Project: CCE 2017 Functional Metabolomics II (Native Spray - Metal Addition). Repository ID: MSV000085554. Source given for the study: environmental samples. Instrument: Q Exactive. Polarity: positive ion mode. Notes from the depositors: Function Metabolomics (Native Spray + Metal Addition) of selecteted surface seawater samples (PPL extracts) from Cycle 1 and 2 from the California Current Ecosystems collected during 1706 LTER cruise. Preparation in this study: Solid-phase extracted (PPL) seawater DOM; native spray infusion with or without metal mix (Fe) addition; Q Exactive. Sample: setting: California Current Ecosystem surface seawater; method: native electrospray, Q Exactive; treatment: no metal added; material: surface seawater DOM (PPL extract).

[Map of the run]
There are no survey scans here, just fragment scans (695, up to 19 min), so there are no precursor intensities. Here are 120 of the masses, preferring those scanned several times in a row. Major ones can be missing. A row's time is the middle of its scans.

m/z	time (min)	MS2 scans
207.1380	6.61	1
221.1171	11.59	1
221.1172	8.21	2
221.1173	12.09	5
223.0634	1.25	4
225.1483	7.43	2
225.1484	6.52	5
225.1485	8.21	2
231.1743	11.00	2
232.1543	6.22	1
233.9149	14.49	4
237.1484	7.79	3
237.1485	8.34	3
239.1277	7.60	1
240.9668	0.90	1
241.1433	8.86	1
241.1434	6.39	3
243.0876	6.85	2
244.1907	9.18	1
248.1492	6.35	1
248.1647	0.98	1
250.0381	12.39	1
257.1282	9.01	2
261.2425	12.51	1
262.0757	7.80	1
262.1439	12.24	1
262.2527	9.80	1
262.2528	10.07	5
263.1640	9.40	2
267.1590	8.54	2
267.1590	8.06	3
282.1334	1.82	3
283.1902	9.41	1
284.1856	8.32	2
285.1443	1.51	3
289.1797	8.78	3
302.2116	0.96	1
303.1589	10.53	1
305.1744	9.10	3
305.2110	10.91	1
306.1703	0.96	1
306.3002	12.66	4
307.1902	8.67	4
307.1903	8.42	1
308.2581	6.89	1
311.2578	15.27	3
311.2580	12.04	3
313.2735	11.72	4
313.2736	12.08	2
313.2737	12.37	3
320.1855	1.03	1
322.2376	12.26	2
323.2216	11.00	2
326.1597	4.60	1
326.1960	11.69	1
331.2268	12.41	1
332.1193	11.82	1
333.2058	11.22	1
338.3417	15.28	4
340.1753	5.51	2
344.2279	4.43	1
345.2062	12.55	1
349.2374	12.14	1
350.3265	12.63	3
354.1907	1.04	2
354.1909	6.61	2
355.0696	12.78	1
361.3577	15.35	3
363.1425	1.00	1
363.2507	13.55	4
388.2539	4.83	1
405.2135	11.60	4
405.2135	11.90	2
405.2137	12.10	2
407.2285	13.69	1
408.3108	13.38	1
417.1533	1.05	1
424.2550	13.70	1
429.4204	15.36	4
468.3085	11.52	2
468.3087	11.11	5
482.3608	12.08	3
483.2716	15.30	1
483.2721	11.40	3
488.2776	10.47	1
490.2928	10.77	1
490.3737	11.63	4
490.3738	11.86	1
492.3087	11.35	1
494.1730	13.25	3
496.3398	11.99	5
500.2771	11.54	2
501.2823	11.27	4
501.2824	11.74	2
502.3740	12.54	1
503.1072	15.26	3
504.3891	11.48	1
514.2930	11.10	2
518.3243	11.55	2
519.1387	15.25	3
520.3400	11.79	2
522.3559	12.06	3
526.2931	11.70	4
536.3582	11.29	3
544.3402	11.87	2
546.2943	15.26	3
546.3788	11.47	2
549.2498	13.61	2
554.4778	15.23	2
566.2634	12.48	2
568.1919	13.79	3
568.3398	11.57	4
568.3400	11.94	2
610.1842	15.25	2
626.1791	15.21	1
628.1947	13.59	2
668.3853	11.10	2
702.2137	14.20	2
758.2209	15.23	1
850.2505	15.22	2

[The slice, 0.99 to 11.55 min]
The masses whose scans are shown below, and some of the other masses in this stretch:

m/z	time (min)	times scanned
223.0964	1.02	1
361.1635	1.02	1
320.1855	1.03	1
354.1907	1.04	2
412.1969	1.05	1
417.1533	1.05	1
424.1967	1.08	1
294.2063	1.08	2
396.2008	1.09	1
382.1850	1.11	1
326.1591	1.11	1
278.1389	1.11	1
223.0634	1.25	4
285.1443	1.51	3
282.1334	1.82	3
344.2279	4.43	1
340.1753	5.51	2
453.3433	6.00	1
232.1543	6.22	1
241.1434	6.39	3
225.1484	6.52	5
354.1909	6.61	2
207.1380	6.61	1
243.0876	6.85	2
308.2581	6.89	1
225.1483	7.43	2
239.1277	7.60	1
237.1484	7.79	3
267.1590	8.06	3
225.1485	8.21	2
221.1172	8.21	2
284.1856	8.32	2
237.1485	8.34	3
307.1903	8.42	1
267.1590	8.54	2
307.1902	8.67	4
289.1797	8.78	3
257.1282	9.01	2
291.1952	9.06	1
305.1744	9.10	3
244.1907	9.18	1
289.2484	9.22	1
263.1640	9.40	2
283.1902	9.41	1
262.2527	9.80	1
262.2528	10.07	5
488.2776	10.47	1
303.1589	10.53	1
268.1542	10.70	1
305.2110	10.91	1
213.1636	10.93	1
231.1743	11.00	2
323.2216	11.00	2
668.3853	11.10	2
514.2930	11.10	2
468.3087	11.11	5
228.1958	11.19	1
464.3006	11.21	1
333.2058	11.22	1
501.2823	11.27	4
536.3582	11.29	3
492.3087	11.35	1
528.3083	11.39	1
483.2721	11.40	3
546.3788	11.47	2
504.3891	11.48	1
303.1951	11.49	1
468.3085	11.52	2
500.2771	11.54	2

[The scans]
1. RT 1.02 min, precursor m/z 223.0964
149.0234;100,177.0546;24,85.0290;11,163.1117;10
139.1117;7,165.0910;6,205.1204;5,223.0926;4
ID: [M+H]+ of C12H14O4; a weak lead is Diethyl phthalate, CCOC(=O)c1ccccc1C(=O)OCC or something close to it. (p = 0.60).
Ranked candidates for C12H14O4 [M+H]+:
  Diethyl phthalate, CCOC(=O)c1ccccc1C(=O)OCC 0.31
  none of these 0.69
Fragment ions:
  177.0546 C10H9O3+
  165.0910 C10H13O2+
  149.0234 C8H5O3+
  139.1117 C9H15O+
  85.0290 C4H5O2+

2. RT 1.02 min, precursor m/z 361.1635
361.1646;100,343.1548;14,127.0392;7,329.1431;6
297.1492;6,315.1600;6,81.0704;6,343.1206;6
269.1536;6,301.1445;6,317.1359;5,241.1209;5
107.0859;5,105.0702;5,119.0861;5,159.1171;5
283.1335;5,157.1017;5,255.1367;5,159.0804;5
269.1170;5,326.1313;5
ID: Ion formula C20H25O6+; adduct and structure open. (p = 1.00).
Fragment ions:
  361.1646 precursor
  343.1548 C20H23O5+
  315.1600 C19H23O4+
  301.1445 C18H21O4+
  297.1492 C19H21O3+
  283.1335 C18H19O3+
  159.1171 C12H15+
  159.0804 C11H11O+
  157.1017 C12H13+
  127.0392 C6H7O3+
  119.0861 C9H11+
  107.0859 C8H11+
  105.0702 C8H9+
  81.0704 C6H9+

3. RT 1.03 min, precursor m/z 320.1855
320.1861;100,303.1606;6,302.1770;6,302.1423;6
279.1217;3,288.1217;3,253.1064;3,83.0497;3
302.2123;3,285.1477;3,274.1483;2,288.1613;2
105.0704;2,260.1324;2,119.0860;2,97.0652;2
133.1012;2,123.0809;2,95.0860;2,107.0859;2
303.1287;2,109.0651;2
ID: Ion formula C18H26NO4+; adduct and structure open. (p = 0.98).
Fragment ions:
  320.1861 precursor
  303.1606 C18H23O4+
  302.1770 C18H24NO3+
  288.1613 C17H22NO3+
  133.1012 C10H13+
  123.0809 C8H11O+
  119.0860 C9H11+
  109.0651 C7H9O+
  107.0859 C8H11+
  105.0704 C8H9+
  97.0652 C6H9O+
  95.0860 C7H11+
  83.0497 C5H7O+

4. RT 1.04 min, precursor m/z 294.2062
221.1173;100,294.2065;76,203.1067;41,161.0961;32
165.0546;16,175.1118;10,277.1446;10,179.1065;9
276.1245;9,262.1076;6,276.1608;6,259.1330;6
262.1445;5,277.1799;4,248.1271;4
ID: Ion formula C17H28NO3+; adduct and structure open. (p = 1.00).
Fragment ions:
  294.2065 precursor
  221.1173 C13H17O3+
  179.1065 C11H15O2+
  175.1118 C12H15O+
  165.0546 C9H9O3+
  161.0961 C11H13O+

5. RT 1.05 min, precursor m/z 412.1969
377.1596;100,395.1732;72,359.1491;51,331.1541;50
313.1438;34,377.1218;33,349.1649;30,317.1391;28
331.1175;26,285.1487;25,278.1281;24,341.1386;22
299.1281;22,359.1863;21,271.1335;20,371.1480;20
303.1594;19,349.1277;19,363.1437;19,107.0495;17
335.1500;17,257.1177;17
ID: C20H30NO8+; most likely C20H26O8 as [M+NH4]+. No structure assigned. (p = 0.95).
Fragment ions:
  377.1596 C20H25O7+
  359.1491 C20H23O6+
  349.1649 C19H25O6+
  341.1386 C20H21O5+
  335.1500 C18H23O6+
  331.1541 C19H23O5+
  317.1391 C18H21O5+
  313.1438 C19H21O4+
  303.1594 C18H23O4+
  299.1281 C18H19O4+
  285.1487 C18H21O3+
  271.1335 C17H19O3+
  107.0495 C7H7O+

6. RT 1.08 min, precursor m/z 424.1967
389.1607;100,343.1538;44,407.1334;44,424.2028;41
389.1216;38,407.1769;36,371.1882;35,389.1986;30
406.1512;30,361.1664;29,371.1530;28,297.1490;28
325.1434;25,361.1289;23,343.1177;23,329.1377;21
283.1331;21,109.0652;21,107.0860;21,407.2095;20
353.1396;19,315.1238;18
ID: C21H30NO8+; most likely C21H26O8 as [M+NH4]+. No structure assigned. (p = 0.89).
Fragment ions:
  424.2028 precursor
  389.1607 C21H25O7+
  361.1664 C20H25O6+
  361.1289 C19H21O7+
  353.1396 C21H21O5+
  343.1177 C19H19O6+
  315.1238 C18H19O5+
  297.1490 C19H21O3+
  283.1331 C18H19O3+
  109.0652 C7H9O+
  107.0860 C8H11+

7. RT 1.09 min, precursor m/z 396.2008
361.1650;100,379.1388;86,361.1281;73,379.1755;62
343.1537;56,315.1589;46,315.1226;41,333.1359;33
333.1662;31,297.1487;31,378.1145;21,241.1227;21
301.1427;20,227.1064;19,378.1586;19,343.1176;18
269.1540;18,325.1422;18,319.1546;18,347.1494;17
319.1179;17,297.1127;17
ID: C20H30NO7+; most likely C20H26O7 as [M+NH4]+. No structure assigned.

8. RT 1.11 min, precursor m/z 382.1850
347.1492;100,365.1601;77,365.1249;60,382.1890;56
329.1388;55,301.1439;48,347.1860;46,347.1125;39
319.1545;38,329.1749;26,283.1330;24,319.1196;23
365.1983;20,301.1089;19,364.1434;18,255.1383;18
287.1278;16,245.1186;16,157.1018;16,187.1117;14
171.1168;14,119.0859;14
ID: C19H28NO7+; most likely C19H24O7 as [M+NH4]+. No structure assigned. (p = 0.93).
Fragment ions:
  382.1890 precursor
  365.1601 C19H25O7+
  347.1492 C19H23O6+
  329.1388 C19H21O5+
  319.1545 C18H23O5+
  319.1196 C17H19O6+
  301.1439 C18H21O4+
  301.1089 C17H17O5+
  283.1330 C18H19O3+
  255.1383 C17H19O2+
  245.1186 C15H17O3+
  187.1117 C13H15O+
  171.1168 C13H15+
  157.1018 C12H13+
  119.0859 C9H11+

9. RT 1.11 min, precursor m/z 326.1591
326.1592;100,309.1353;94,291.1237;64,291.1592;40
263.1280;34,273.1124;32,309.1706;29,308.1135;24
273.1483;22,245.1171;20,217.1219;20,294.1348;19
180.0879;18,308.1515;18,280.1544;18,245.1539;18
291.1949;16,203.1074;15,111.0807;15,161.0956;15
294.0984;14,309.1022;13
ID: Ion formula C16H24NO6+; adduct and structure open. (p = 1.00).
Fragment ions:
  326.1592 precursor
  309.1353 C16H21O6+
  308.1515 C16H22NO5+
  294.1348 C15H20NO5+
  291.1237 C16H19O5+
  280.1544 C15H22NO4+
  273.1124 C16H17O4+
  263.1280 C15H19O4+
  203.1074 C13H15O2+
  180.0879 C6H14NO5+
  111.0807 C7H11O+

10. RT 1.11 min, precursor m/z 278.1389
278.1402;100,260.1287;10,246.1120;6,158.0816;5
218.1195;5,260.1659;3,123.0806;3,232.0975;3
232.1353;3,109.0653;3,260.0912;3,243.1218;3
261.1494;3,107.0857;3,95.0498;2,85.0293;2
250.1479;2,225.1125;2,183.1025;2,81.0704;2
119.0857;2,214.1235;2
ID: Ion formula C15H20NO4+; adduct and structure open. (p = 0.97).
Fragment ions:
  278.1402 precursor
  260.1287 C15H18NO3+
  232.0975 C13H14NO3+
  225.1125 C12H17O4+
  214.1235 C14H16NO+
  183.1025 C10H15O3+
  158.0816 C7H12NO3+
  123.0806 C8H11O+
  119.0857 C9H11+
  109.0653 C7H9O+
  107.0857 C8H11+
  95.0498 C6H7O+
  85.0293 C4H5O2+
  81.0704 C6H9+

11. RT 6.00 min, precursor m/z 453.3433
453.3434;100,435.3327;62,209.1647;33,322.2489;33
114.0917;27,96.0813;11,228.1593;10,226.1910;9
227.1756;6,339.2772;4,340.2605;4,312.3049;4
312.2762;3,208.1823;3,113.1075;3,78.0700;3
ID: Ion formula C24H45N4O4+; adduct and structure open.

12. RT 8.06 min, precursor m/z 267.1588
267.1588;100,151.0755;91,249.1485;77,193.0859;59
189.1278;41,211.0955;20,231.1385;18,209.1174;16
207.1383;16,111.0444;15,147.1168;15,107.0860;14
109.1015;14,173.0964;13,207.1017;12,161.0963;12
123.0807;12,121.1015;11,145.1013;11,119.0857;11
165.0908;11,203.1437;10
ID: C15H23O4+; most likely C15H22O4 as [M+H]+. No structure assigned. (p = 0.77).
Fragment ions:
  267.1588 precursor
  249.1485 C15H21O3+
  231.1385 C15H19O2+
  209.1174 C12H17O3+
  207.1383 C13H19O2+
  207.1017 C12H15O3+
  203.1437 C14H19O+
  193.0859 C11H13O3+
  189.1278 C13H17O+
  173.0964 C12H13O+
  165.0908 C10H13O2+
  161.0963 C11H13O+
  151.0755 C9H11O2+
  147.1168 C11H15+
  145.1013 C11H13+
  123.0807 C8H11O+
  121.1015 C9H13+
  119.0857 C9H11+
  111.0444 C6H7O2+
  109.1015 C8H13+
  107.0860 C8H11+

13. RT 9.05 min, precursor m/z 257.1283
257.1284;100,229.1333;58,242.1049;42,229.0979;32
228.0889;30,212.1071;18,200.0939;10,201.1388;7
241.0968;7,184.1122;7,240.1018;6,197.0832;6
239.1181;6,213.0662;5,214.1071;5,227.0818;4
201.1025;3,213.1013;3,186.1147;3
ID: Ion formula C15H17N2O2+; adduct and structure open.

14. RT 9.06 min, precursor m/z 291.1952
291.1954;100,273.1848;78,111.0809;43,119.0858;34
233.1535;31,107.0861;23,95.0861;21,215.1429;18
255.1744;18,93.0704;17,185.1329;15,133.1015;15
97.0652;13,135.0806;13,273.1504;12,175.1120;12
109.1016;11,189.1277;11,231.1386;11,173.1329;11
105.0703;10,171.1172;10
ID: C18H27O3+; most likely C18H26O3 as [M+H]+. No structure assigned. (p = 0.78).
Fragment ions:
  291.1954 precursor
  255.1744 C18H23O+
  231.1386 C15H19O2+
  215.1429 C15H19O+
  189.1277 C13H17O+
  185.1329 C14H17+
  175.1120 C12H15O+
  173.1329 C13H17+
  171.1172 C13H15+
  135.0806 C9H11O+
  133.1015 C10H13+
  119.0858 C9H11+
  111.0809 C7H11O+
  109.1016 C8H13+
  107.0861 C8H11+
  105.0703 C8H9+
  97.0652 C6H9O+
  95.0861 C7H11+
  93.0704 C7H9+

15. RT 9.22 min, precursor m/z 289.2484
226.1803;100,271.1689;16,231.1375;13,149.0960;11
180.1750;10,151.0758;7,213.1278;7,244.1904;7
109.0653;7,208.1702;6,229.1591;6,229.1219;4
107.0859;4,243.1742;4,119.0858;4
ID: Ranked ion formulas (unconfirmed): C15H33N2O3+ 0.25. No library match.

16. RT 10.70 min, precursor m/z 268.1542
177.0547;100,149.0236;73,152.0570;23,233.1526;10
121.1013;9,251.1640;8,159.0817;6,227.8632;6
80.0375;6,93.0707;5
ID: C14H22NO4+; most likely C14H18O4 as [M+NH4]+. No structure assigned. Some main peaks are unassigned, so the spectrum may be mixed.

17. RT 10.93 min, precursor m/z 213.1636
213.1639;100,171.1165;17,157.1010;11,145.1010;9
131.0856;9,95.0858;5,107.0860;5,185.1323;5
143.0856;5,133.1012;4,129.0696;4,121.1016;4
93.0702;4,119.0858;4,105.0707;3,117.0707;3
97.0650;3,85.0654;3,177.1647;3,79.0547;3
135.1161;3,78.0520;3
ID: Ion formula C16H21+; adduct and structure open. (p = 1.00).
Fragment ions:
  213.1639 precursor
  185.1323 C14H17+
  157.1010 C12H13+
  145.1010 C11H13+
  143.0856 C11H11+
  133.1012 C10H13+
  131.0856 C10H11+
  129.0696 C10H9+
  121.1016 C9H13+
  119.0858 C9H11+
  117.0707 C9H9+
  107.0860 C8H11+
  105.0707 C8H9+
  95.0858 C7H11+
  93.0702 C7H9+
  79.0547 C6H7+

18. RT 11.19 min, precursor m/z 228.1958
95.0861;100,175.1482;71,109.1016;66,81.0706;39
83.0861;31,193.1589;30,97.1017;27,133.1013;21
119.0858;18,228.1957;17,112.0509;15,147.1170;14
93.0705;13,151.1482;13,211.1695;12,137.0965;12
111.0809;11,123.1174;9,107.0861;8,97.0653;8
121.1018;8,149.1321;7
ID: Ion formula C13H26NO2+; adduct and structure open. (p = 1.00). Likely class: Fatty Acyls.
Fragment ions:
  228.1957 precursor
  211.1695 C13H23O2+
  193.1589 C13H21O+
  175.1482 C13H19+
  151.1482 C11H19+
  149.1321 C11H17+
  147.1170 C11H15+
  133.1013 C10H13+
  123.1174 C9H15+
  121.1018 C9H13+
  119.0858 C9H11+
  111.0809 C7H11O+
  109.1016 C8H13+
  107.0861 C8H11+
  97.1017 C7H13+
  97.0653 C6H9O+
  95.0861 C7H11+
  93.0705 C7H9+
  83.0861 C6H11+
  81.0706 C6H9+

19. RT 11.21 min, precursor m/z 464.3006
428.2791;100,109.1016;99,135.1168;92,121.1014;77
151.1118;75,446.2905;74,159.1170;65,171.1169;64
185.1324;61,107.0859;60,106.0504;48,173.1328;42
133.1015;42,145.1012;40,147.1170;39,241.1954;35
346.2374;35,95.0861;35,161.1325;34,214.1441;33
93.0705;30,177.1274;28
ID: C26H42NO6+; most likely C26H41NO6 as [M+H]+. No structure assigned. (p = 0.89).
Fragment ions:
  446.2905 C26H40NO5+
  241.1954 C18H25+
  214.1441 C11H20NO3+
  185.1324 C14H17+
  177.1274 C12H17O+
  173.1328 C13H17+
  171.1169 C13H15+
  161.1325 C12H17+
  159.1170 C12H15+
  151.1118 C10H15O+
  147.1170 C11H15+
  145.1012 C11H13+
  135.1168 C10H15+
  133.1015 C10H13+
  121.1014 C9H13+
  109.1016 C8H13+
  107.0859 C8H11+
  106.0504 C3H8NO3+
  95.0861 C7H11+
  93.0705 C7H9+

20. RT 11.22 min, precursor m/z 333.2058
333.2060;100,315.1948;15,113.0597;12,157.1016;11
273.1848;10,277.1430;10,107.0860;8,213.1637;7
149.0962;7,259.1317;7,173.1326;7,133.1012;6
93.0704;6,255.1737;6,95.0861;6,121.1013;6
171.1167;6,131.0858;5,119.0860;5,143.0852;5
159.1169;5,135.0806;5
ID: Ion formula C20H29O4+; adduct and structure open. (p = 1.00).
Fragment ions:
  333.2060 precursor
  213.1637 C16H21+
  173.1326 C13H17+
  171.1167 C13H15+
  159.1169 C12H15+
  157.1016 C12H13+
  149.0962 C10H13O+
  143.0852 C11H11+
  135.0806 C9H11O+
  133.1012 C10H13+
  131.0858 C10H11+
  121.1013 C9H13+
  119.0860 C9H11+
  113.0597 C6H9O2+
  107.0860 C8H11+
  95.0861 C7H11+
  93.0704 C7H9+

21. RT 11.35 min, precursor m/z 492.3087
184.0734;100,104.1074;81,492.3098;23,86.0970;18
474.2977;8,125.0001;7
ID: LPC 16:2, C24H46NO7P, [M+H]+; lysophosphatidylcholine by its class-specific fragments.
Fragment ions:
  492.3098 precursor
  184.0734 C5H15NO4P+
  125.0001 C2H6O4P+
  104.1074 C5H14NO+
  86.0970 C5H12N+

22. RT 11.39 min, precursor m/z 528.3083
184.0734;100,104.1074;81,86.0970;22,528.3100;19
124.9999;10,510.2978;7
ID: Level 3: LPC 19:5 | C27H46NO7P | [M+H]+.
Fragment ions:
  528.3100 precursor
  184.0734 C5H15NO4P+
  124.9999 C2H6O4P+
  104.1074 C5H14NO+
  86.0970 C5H12N+

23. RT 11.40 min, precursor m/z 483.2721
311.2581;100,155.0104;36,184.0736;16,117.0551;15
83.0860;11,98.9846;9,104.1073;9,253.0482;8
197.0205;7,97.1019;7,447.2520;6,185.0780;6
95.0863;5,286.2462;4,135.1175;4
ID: Ion formula C22H44O9P+; adduct and structure open.

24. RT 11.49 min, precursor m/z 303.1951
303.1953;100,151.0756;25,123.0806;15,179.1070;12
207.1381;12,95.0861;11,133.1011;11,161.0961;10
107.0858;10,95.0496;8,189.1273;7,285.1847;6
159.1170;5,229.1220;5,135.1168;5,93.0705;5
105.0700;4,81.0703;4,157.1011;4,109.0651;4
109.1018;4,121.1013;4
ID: Ion formula C19H27O3+; adduct and structure open. (p = 1.00).
Fragment ions:
  303.1953 precursor
  207.1381 C13H19O2+
  189.1273 C13H17O+
  179.1070 C11H15O2+
  161.0961 C11H13O+
  159.1170 C12H15+
  157.1011 C12H13+
  151.0756 C9H11O2+
  135.1168 C10H15+
  133.1011 C10H13+
  123.0806 C8H11O+
  121.1013 C9H13+
  109.1018 C8H13+
  109.0651 C7H9O+
  107.0858 C8H11+
  105.0700 C8H9+
  95.0861 C7H11+
  95.0496 C6H7O+
  93.0705 C7H9+
  81.0703 C6H9+

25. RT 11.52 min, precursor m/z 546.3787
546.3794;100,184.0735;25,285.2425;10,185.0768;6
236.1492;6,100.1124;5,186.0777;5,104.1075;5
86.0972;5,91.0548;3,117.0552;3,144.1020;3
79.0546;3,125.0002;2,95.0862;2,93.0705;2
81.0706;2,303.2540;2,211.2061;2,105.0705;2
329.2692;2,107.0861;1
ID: Lipid: LDGTS 22:6 (C32H51NO6, [M+H]+).
Fragment ions:
  546.3794 precursor
  329.2692 C19H37O4+
  303.2540 C17H35O4+
  285.2425 C17H33O3+
  236.1492 C10H22NO5+
  211.2061 C14H27O+
  144.1020 C7H14NO2+
  117.0552 C5H9O3+
  107.0861 C8H11+
  105.0705 C8H9+
  100.1124 C6H14N+
  95.0862 C7H11+
  93.0705 C7H9+
  91.0548 C7H7+
  81.0706 C6H9+
  79.0546 C6H7+

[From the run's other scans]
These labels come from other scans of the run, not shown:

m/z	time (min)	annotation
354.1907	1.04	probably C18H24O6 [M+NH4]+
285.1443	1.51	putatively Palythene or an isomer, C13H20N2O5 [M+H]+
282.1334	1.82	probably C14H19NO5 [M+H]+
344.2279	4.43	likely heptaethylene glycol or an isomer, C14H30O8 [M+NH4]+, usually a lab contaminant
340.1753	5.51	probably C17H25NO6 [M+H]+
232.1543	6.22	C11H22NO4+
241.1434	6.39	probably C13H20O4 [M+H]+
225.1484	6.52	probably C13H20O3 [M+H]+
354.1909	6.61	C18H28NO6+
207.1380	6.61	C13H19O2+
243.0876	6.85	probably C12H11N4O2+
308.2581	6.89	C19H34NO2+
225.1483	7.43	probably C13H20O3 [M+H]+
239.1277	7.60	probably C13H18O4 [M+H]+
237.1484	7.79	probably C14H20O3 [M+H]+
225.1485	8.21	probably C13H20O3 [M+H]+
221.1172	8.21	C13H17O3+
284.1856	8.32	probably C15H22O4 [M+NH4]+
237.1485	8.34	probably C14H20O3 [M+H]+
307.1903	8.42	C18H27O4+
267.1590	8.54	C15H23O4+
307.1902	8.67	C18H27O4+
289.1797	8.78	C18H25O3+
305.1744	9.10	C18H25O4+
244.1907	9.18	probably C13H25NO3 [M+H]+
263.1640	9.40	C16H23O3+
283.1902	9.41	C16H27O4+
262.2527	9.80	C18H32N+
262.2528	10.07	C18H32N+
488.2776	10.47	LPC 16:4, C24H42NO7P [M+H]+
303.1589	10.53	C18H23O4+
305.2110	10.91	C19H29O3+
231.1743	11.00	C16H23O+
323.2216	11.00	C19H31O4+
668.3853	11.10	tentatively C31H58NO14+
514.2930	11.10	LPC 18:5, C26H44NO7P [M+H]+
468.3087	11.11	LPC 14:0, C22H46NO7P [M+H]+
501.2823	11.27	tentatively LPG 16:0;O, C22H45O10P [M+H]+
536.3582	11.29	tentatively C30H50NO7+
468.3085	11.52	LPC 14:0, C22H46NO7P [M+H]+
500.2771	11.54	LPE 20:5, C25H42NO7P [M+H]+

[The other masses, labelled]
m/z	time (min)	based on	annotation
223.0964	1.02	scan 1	tentatively Diethyl phthalate or an isomer, C12H14O4 [M+H]+, usually a lab contaminant
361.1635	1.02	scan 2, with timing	probably [M+H-H2O]+ of the molecule that gives 396.2008 (C20H26O7)
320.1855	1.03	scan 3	C18H26NO4+
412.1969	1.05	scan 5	probably C20H26O8 [M+NH4]+
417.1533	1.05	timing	probably [M+Na]+ of the molecule that gives 412.1969 (C20H26O8)
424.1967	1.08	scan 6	probably C21H26O8 [M+NH4]+
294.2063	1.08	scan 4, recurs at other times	C17H28NO3+ (perhaps background, or a peak's tail)
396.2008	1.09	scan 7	probably C20H26O7 [M+NH4]+
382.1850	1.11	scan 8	probably C19H24O7 [M+NH4]+
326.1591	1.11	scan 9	C16H24NO6+
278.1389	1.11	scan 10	C15H20NO4+
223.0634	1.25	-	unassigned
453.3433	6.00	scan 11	probably C24H45N4O4+
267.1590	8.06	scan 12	probably C15H22O4 [M+H]+
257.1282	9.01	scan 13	probably C15H17N2O2+
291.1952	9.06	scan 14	probably C18H26O3 [M+H]+
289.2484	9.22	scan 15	unassigned
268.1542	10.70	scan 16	probably C14H18O4 [M+NH4]+ (the spectrum may be mixed)
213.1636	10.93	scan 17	C16H21+
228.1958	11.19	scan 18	C13H26NO2+
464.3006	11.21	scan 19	probably C26H41NO6 [M+H]+
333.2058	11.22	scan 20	C20H29O4+
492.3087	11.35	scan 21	LPC 16:2, C24H46NO7P [M+H]+
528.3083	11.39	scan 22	LPC 19:5, C27H46NO7P [M+H]+
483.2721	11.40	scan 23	probably C22H44O9P+
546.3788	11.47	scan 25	LDGTS 22:6, C32H51NO6 [M+H]+
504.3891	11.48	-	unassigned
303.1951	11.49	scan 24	C19H27O3+

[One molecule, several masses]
- At 1.05 min, 2 masses probably come from one molecule, C20H26O8: 412.1969 [M+NH4]+ and 417.1533 [M+Na]+.
- At 1.09 min, 2 masses probably come from one molecule, C20H26O7: 396.2008 [M+NH4]+ and 361.1635 [M+H-H2O]+.